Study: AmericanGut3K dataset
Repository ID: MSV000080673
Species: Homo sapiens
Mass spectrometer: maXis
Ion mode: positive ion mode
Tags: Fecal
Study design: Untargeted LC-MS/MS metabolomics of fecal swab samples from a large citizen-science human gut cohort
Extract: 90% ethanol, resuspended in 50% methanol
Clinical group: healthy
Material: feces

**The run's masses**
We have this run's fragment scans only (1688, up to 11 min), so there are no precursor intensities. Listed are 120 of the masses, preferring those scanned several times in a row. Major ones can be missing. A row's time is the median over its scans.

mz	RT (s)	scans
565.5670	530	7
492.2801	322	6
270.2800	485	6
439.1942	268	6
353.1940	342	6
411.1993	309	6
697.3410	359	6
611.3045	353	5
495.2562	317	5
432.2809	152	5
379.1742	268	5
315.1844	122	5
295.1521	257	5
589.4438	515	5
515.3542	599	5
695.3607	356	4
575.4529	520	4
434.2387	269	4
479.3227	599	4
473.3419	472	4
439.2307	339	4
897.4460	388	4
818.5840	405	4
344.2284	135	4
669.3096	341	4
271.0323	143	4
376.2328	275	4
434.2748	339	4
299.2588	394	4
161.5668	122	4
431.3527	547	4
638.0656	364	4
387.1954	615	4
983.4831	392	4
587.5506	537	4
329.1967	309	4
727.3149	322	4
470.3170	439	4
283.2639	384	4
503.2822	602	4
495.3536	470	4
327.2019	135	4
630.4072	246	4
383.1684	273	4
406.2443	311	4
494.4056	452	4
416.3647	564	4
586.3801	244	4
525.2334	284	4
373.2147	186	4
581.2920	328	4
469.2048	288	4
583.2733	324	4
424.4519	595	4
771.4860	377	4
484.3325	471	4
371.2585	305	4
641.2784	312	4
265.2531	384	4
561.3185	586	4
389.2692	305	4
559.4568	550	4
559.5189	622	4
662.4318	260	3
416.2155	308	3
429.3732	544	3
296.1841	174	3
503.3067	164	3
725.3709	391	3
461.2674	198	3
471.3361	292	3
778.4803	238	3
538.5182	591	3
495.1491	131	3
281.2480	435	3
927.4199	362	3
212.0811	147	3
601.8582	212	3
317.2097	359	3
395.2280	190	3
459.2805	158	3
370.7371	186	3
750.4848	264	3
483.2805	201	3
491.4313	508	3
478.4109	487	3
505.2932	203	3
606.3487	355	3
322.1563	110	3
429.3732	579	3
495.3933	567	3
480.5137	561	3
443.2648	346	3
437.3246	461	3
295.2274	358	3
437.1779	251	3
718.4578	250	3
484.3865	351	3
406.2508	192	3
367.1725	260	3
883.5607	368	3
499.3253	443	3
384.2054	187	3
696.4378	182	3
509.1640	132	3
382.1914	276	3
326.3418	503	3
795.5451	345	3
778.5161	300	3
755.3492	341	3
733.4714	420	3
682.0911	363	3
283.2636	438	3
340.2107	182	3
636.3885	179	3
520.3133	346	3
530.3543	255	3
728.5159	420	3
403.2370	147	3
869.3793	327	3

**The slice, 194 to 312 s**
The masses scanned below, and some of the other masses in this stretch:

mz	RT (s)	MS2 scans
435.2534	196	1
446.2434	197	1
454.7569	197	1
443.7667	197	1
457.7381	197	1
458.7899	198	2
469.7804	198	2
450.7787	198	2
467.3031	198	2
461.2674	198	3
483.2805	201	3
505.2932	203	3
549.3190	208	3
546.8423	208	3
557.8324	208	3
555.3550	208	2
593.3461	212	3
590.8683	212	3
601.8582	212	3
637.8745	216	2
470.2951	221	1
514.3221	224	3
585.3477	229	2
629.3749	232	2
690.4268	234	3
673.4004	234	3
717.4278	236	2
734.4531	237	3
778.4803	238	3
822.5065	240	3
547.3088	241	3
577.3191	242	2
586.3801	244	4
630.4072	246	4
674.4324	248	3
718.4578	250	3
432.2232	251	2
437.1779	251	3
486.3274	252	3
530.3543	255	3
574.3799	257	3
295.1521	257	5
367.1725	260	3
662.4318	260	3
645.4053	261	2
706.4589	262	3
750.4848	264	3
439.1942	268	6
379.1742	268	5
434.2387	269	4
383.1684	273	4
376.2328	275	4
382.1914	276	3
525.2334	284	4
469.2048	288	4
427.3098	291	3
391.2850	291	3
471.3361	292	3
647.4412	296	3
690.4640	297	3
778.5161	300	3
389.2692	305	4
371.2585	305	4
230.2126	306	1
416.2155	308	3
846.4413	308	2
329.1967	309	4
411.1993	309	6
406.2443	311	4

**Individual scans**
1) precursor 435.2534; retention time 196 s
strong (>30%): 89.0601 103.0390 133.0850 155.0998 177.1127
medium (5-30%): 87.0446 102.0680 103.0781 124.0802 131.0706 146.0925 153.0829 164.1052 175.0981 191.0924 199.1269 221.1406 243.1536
Small ions: 131.0706 C6H11O3+, 103.0390 C4H7O3+, 89.0601 C4H9O2+, 87.0446 C4H7O2+. Commonly read as 89.0601 (polyethylene glycol unit), though other structures fit. No formula scored well. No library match.

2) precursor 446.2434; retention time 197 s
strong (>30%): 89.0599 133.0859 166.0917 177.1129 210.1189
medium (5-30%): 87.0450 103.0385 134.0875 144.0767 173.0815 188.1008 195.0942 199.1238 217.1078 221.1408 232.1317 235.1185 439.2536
Reads as magnesium adduct ion (MgC14H38N4O10+). Confidence 0.69.

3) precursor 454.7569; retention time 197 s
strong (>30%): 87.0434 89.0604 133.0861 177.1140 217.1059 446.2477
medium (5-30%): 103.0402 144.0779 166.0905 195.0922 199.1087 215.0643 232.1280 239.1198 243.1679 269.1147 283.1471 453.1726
Small ions: 89.0604 C4H9O2+, 87.0434 C4H7O2+. Commonly read as 89.0604 (polyethylene glycol unit), though other structures fit. No formula scored well. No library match.

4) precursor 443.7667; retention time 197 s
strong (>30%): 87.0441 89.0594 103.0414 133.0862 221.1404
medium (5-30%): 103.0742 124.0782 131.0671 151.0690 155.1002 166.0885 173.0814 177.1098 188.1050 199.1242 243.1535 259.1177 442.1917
Small ions: 89.0594 C4H9O2+, 87.0441 C4H7O2+. Commonly read as 89.0594 (polyethylene glycol unit), though other structures fit. No formula scored well. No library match.

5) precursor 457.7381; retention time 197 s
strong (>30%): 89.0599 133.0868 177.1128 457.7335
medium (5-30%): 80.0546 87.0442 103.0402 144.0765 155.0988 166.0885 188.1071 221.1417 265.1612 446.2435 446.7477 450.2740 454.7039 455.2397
Small ions: 89.0599 C4H9O2+, 87.0442 C4H7O2+. Commonly read as 89.0599 (polyethylene glycol unit), though other structures fit. No formula scored well. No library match.

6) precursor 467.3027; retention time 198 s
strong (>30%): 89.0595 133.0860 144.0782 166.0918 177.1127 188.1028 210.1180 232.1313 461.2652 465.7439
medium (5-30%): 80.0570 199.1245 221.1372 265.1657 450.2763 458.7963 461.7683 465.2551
Ion formula probably C26H43O7+. A better scan would help confirm this. Confidence 0.57.
Annotated peaks: 265.1657 = C12H25O6+

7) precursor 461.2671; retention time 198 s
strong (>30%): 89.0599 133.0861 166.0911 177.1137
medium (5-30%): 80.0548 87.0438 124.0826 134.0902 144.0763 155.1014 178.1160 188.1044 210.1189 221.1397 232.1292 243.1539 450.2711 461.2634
Small ions: 89.0599 C4H9O2+, 87.0438 C4H7O2+. Commonly read as 89.0599 (polyethylene glycol unit), though other structures fit. No formula scored well. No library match.

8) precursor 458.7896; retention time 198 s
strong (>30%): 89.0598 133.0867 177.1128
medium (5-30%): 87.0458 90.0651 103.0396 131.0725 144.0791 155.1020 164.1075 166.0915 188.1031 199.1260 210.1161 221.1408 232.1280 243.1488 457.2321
Small ions: 164.1075 C10H14NO+, 103.0396 C4H7O3+, 89.0598 C4H9O2+. Commonly read as 89.0598 (polyethylene glycol unit), though other structures fit. No formula scored well. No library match.

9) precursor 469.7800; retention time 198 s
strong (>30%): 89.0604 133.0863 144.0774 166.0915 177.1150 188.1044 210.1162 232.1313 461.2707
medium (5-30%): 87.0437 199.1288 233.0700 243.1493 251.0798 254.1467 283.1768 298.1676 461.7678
Small ions: 89.0604 C4H9O2+, 87.0437 C4H7O2+. Commonly read as 89.0604 (polyethylene glycol unit), though other structures fit. No formula scored well. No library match.

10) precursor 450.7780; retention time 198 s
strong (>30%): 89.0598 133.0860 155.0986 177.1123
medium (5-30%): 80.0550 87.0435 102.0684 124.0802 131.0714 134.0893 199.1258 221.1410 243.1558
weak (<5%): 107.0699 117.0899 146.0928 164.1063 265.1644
Small ions: 89.0598 C4H9O2+, 87.0435 C4H7O2+. Commonly read as 89.0598 (polyethylene glycol unit), though other structures fit. No formula scored well. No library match.

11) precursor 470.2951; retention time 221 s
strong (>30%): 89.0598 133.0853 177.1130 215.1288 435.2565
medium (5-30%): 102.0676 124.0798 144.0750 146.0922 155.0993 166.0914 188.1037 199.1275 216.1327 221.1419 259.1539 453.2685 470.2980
Ion formula C21H44NO10+; adduct and structure open. Confidence 0.95.
Annotated peaks: 470.2980 = precursor; 453.2685 = C21H41O10+; 435.2565 = C21H39O9+; 221.1419 = C13H19NO2+•; 215.1288 = C14H17NO+•; 89.0598 = C4H9O2+

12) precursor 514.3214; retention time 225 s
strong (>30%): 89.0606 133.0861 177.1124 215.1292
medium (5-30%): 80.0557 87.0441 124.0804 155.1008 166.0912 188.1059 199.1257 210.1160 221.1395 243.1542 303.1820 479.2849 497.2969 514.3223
Ion formula C23H48NO11+; adduct and structure open. Confidence 0.95.
Annotated peaks: 514.3223 = precursor; 497.2969 = C23H45O11+; 479.2849 = C23H43O10+; 221.1395 = C13H19NO2+•; 215.1292 = C14H17NO+•; 188.1059 = C12H14NO+; 87.0441 = C4H7O2+

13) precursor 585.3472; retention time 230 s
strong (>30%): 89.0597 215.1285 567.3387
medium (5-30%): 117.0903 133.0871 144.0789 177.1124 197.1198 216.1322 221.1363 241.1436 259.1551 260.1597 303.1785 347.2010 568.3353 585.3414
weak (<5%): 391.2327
C27H53O13+; most likely C27H52O13 as [M+H]+. No structure assigned. Confidence 0.93.
Annotated peaks: 585.3414 = precursor; 567.3387 = C27H51O12+; 391.2327 = C19H35O8+; 303.1785 = C15H27O6+; 259.1551 = C13H23O5+; 241.1436 = C13H21O4+; 215.1285 = C11H19O4+; 117.0903 = C6H13O2+; 89.0597 = C4H9O2+
Ranked candidates for C27H52O13 [M+H]+: O=C(O)CCCCCCCC(=O)OCCOCCOCCOCCOCCOCCOCCOCCOCCO (in silico): 17%; O=C(CCCCCCCC(=O)OCCOCCOCCOCCOCCO)OCCOCCOCCOCCO (in silico): 4%; none of these: 79%

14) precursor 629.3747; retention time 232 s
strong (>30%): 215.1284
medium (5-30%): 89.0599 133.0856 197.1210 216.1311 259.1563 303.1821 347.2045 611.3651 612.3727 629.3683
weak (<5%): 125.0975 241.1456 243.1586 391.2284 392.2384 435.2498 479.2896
C29H57O14+; most likely C29H56O14 as [M+H]+. No structure assigned. Confidence 0.97.
Annotated peaks: 629.3683 = precursor; 611.3651 = C29H55O13+; 347.2045 = C17H31O7+; 215.1284 = C11H19O4+; 89.0599 = C4H9O2+
Ranked candidates for C29H56O14 [M+H]+: O=C(O)CCCCCCCC(=O)OCCOCCOCCOCCOCCOCCOCCOCCOCCOCCO (in silico): 20%; none of these: 80%

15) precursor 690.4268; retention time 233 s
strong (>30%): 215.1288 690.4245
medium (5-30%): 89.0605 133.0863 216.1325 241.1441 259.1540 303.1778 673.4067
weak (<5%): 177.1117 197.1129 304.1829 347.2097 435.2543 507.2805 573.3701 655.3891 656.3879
Ion formula C31H64NO15+; adduct and structure open. Confidence 0.99.
Annotated peaks: 690.4245 = precursor; 656.3879 = C30H58NO14+; 655.3891 = C31H59O14+; 303.1778 = C15H27O6+; 259.1540 = C13H23O5+; 241.1441 = C13H21O4+; 215.1288 = C14H17NO+•; 89.0605 = C4H9O2+

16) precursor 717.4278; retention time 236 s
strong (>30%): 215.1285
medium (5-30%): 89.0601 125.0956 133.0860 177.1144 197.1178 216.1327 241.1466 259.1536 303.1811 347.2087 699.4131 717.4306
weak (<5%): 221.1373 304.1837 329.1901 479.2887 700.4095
C33H65O16+; most likely C33H64O16 as [M+H]+. No structure assigned. Confidence 0.97.
Annotated peaks: 717.4306 = precursor; 699.4131 = C33H63O15+; 303.1811 = C15H27O6+; 259.1536 = C13H23O5+; 215.1285 = C11H19O4+; 197.1178 = C11H17O3+; 125.0956 = C8H13O+; 89.0601 = C4H9O2+
Ranked candidates for C33H64O16 [M+H]+: O=C(O)CCCCCCCC(=O)OCCOCCOCCOCCOCCOCCOCCOCCOCCOCCOCCOCCO (in silico): 21%; none of these: 79%

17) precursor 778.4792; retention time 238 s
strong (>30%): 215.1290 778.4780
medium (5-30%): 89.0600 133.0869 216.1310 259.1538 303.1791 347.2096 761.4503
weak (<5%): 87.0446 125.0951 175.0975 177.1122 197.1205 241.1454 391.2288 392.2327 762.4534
Ion formula C35H72NO17+; adduct and structure open. Confidence 0.98. Likely class: Hydroxy acids and derivatives.
Annotated peaks: 778.4780 = precursor; 761.4503 = C35H69O17+; 347.2096 = C20H29NO4+•; 303.1791 = C15H27O6+; 259.1538 = C13H23O5+; 215.1290 = C14H17NO+•; 125.0951 = C8H13O+; 89.0600 = C4H9O2+; 87.0446 = C4H7O2+

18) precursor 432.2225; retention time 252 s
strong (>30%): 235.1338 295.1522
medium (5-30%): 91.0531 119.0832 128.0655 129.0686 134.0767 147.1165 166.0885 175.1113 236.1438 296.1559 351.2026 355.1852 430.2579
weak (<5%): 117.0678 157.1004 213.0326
Ion formula C20H34NO9+; adduct and structure open. Confidence 0.94.
Annotated peaks: 295.1522 = C16H23O5+; 236.1438 = C17H18N+; 235.1338 = C14H19O3+; 175.1113 = C12H15O+; 157.1004 = C12H13+; 147.1165 = C11H15+; 129.0686 = C10H9+; 91.0531 = C7H7+

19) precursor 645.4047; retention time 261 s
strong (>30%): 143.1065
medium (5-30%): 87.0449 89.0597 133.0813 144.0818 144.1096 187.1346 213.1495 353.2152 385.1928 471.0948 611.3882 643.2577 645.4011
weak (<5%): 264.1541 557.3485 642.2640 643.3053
Ion formula C30H61O14+; adduct and structure open. Confidence 0.96.
Annotated peaks: 645.4011 = precursor; 557.3485 = C26H53O12+; 353.2152 = C16H33O8+; 143.1065 = C8H15O2+; 89.0597 = C4H9O2+; 87.0449 = C4H7O2+

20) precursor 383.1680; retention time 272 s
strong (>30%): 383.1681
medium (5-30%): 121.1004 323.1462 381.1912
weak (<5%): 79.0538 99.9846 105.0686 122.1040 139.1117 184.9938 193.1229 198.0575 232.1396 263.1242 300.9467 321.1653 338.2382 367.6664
C17H28NaO8+; most likely C17H28O8 as [M+Na]+. No structure assigned. Confidence 0.95. Likely class: Carboxylic acids and derivatives.
Annotated peaks: 383.1681 = precursor; 323.1462 = C15H24NaO6+; 321.1653 = C16H26NaO5+; 263.1242 = C13H20NaO4+; 193.1229 = C12H17O2+; 139.1117 = C9H15O+; 121.1004 = C9H13+; 79.0538 = C6H7+

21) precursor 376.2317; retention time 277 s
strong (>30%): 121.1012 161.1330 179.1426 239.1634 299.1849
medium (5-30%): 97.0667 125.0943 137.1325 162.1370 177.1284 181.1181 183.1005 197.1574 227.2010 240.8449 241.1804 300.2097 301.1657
C18H34NO7+; most likely C18H30O7 as [M+NH4]+. No structure assigned. Confidence 0.92.
Annotated peaks: 301.1657 = C15H25O6+; 299.1849 = C16H27O5+; 241.1804 = C14H25O3+; 239.1634 = C14H23O3+; 227.2010 = C14H27O2+; 183.1005 = C10H15O3+; 179.1426 = C12H19O+; 161.1330 = C12H17+; 137.1325 = C10H17+; 121.1012 = C9H13+

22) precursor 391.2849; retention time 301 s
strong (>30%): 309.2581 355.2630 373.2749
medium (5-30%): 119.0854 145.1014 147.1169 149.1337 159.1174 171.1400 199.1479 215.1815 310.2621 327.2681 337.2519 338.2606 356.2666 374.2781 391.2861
[M+H]+ of C24H38O4. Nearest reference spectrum 12-Ketolithocholic acid, CC(CCC(=O)O)C1CCC2C3CCC4CC(O)CCC4(C)C3CC(=O)C12C; the fit is partial, so an isomer is as likely. Class: Steroids and steroid derivatives.
Annotated peaks: 391.2861 = precursor; 373.2749 = C24H37O3+; 355.2630 = C24H35O2+; 337.2519 = C24H33O+; 327.2681 = C23H35O+; 309.2581 = C23H33+; 199.1479 = C15H19+; 145.1014 = C11H13+

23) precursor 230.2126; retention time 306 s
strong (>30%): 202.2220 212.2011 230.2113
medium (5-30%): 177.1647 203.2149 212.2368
Ion formula C13H28NO2+; adduct and structure open. A better scan would help confirm this.

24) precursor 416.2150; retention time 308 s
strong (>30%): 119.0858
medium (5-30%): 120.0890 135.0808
Small ions: 135.0808 C9H11O+, 119.0858 C9H11+. No formula scored well. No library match.

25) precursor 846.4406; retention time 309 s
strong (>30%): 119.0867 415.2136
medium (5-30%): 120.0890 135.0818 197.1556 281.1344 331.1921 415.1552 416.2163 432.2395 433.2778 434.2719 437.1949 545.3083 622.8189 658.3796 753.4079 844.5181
Ion formula probably C48H64NO12+. Another ion of the same compound would help confirm this. Confidence 0.71.
Annotated peaks: 658.3796 = C33H56NO12+; 545.3083 = C31H45O8+; 437.1949 = C26H29O6+; 434.2719 = C21H40NO8+; 433.2778 = C22H41O8+; 432.2395 = C24H34NO6+; 415.2136 = C27H29NO3+•

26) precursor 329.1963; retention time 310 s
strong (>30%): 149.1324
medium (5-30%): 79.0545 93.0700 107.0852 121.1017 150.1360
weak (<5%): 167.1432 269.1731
C17H29O6+; most likely C17H28O6 as [M+H]+. No structure assigned. Confidence 0.90. Likely class: Carboxylic acids and derivatives.
Annotated peaks: 149.1324 = C11H17+; 121.1017 = C9H13+; 107.0852 = C8H11+; 93.0700 = C7H9+; 79.0545 = C6H7+

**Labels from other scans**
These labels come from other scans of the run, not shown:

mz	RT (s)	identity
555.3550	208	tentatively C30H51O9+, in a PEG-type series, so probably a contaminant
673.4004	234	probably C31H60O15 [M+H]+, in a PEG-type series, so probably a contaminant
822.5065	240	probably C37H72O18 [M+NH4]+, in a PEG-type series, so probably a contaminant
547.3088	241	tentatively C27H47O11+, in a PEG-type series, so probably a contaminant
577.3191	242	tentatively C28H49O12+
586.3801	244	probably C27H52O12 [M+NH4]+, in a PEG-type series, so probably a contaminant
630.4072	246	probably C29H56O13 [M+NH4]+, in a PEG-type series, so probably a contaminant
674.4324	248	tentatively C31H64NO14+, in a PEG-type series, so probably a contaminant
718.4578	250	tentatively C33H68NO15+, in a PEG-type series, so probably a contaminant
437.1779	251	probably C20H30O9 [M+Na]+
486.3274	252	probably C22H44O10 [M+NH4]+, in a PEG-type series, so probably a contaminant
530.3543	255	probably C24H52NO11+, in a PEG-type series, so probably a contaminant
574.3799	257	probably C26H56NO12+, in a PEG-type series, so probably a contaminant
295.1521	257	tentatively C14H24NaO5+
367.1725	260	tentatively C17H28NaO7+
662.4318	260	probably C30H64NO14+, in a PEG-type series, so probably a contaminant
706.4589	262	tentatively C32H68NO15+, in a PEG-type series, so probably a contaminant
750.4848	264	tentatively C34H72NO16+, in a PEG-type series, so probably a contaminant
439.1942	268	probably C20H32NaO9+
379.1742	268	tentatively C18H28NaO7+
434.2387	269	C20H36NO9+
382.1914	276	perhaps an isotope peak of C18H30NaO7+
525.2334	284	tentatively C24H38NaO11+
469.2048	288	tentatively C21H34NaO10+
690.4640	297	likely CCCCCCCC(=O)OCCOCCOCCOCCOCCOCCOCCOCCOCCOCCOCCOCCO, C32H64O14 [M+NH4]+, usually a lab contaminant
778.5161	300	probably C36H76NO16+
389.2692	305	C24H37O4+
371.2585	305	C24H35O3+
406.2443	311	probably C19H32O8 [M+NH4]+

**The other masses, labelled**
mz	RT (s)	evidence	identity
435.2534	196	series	likely an ethoxylated polymer, in a series 44.026 Da apart in neutral mass
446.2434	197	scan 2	probably a magnesium adduct ion, in a PEG-type series, so probably a contaminant
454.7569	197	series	likely an ethoxylated polymer, in a series 44.026 Da apart in neutral mass
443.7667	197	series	likely an ethoxylated polymer, in a series 44.026 Da apart in neutral mass
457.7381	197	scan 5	unassigned
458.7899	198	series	likely an ethoxylated polymer, in a series 44.026 Da apart in neutral mass
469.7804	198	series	likely an ethoxylated polymer, in a series 44.026 Da apart in neutral mass
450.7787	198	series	likely an ethoxylated polymer, in a series 44.026 Da apart in neutral mass
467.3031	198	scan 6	tentatively C26H43O7+, in a PEG-type series, so probably a contaminant
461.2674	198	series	likely an ethoxylated polymer, in a series 44.026 Da apart in neutral mass
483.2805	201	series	likely an ethoxylated polymer, in a series 44.026 Da apart in neutral mass
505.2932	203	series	likely an ethoxylated polymer, in a series 44.026 Da apart in neutral mass
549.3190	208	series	likely an ethoxylated polymer, in a series 44.026 Da apart in neutral mass
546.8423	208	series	likely an ethoxylated polymer, in a series 44.026 Da apart in neutral mass
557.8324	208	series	likely an ethoxylated polymer, in a series 44.026 Da apart in neutral mass
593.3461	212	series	likely an ethoxylated polymer, in a series 44.026 Da apart in neutral mass
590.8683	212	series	likely an ethoxylated polymer, in a series 44.026 Da apart in neutral mass
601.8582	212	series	likely an ethoxylated polymer, in a series 44.026 Da apart in neutral mass
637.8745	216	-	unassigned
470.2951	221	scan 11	C21H44NO10+
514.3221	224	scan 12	C23H48NO11+
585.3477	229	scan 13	probably C27H52O13 [M+H]+, in a PEG-type series, so probably a contaminant
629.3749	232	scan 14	probably C29H56O14 [M+H]+, in a PEG-type series, so probably a contaminant
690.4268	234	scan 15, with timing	probably [M+NH4]+ of the molecule that gives 673.4004 (C31H60O15), in a PEG-type series, so probably a contaminant
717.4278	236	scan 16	probably C33H64O16 [M+H]+, in a PEG-type series, so probably a contaminant
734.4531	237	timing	probably [M+NH4]+ of the molecule that gives 717.4278 (C33H64O16), in a PEG-type series, so probably a contaminant
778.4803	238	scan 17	C35H72NO17+, in a PEG-type series, so probably a contaminant
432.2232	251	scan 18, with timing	probably [M+NH4]+ of the molecule that gives 437.1779 (C20H30O9)
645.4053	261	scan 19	C30H61O14+, in a PEG-type series, so probably a contaminant
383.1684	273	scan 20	probably C17H28O8 [M+Na]+
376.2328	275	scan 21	probably C18H30O7 [M+NH4]+
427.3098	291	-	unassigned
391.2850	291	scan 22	tentatively 12-Ketolithocholic acid or an isomer, C24H38O4 [M+H]+
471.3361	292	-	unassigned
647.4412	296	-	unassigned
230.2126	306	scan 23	probably C13H28NO2+
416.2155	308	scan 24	unassigned
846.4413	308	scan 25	tentatively C48H64NO12+
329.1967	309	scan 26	probably C17H28O6 [M+H]+
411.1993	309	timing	probably [M+Na]+ of the molecule that gives 406.2443 (C19H32O8)

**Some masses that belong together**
- At 234 s, 2 masses probably come from one molecule, C31H60O15, in a PEG-type series, so probably a contaminant: 673.4004 [M+H]+ and 690.4268 [M+NH4]+.
- At 236 s, 2 masses probably come from one molecule, C33H64O16, in a PEG-type series, so probably a contaminant: 717.4278 [M+H]+ and 734.4531 [M+NH4]+.
- At 251 s, 2 masses probably come from one molecule, C20H30O9: 437.1779 [M+Na]+ and 432.2232 [M+NH4]+.
- At 311 s, 2 masses probably come from one molecule, C19H32O8: 406.2443 [M+NH4]+ and 411.1993 [M+Na]+.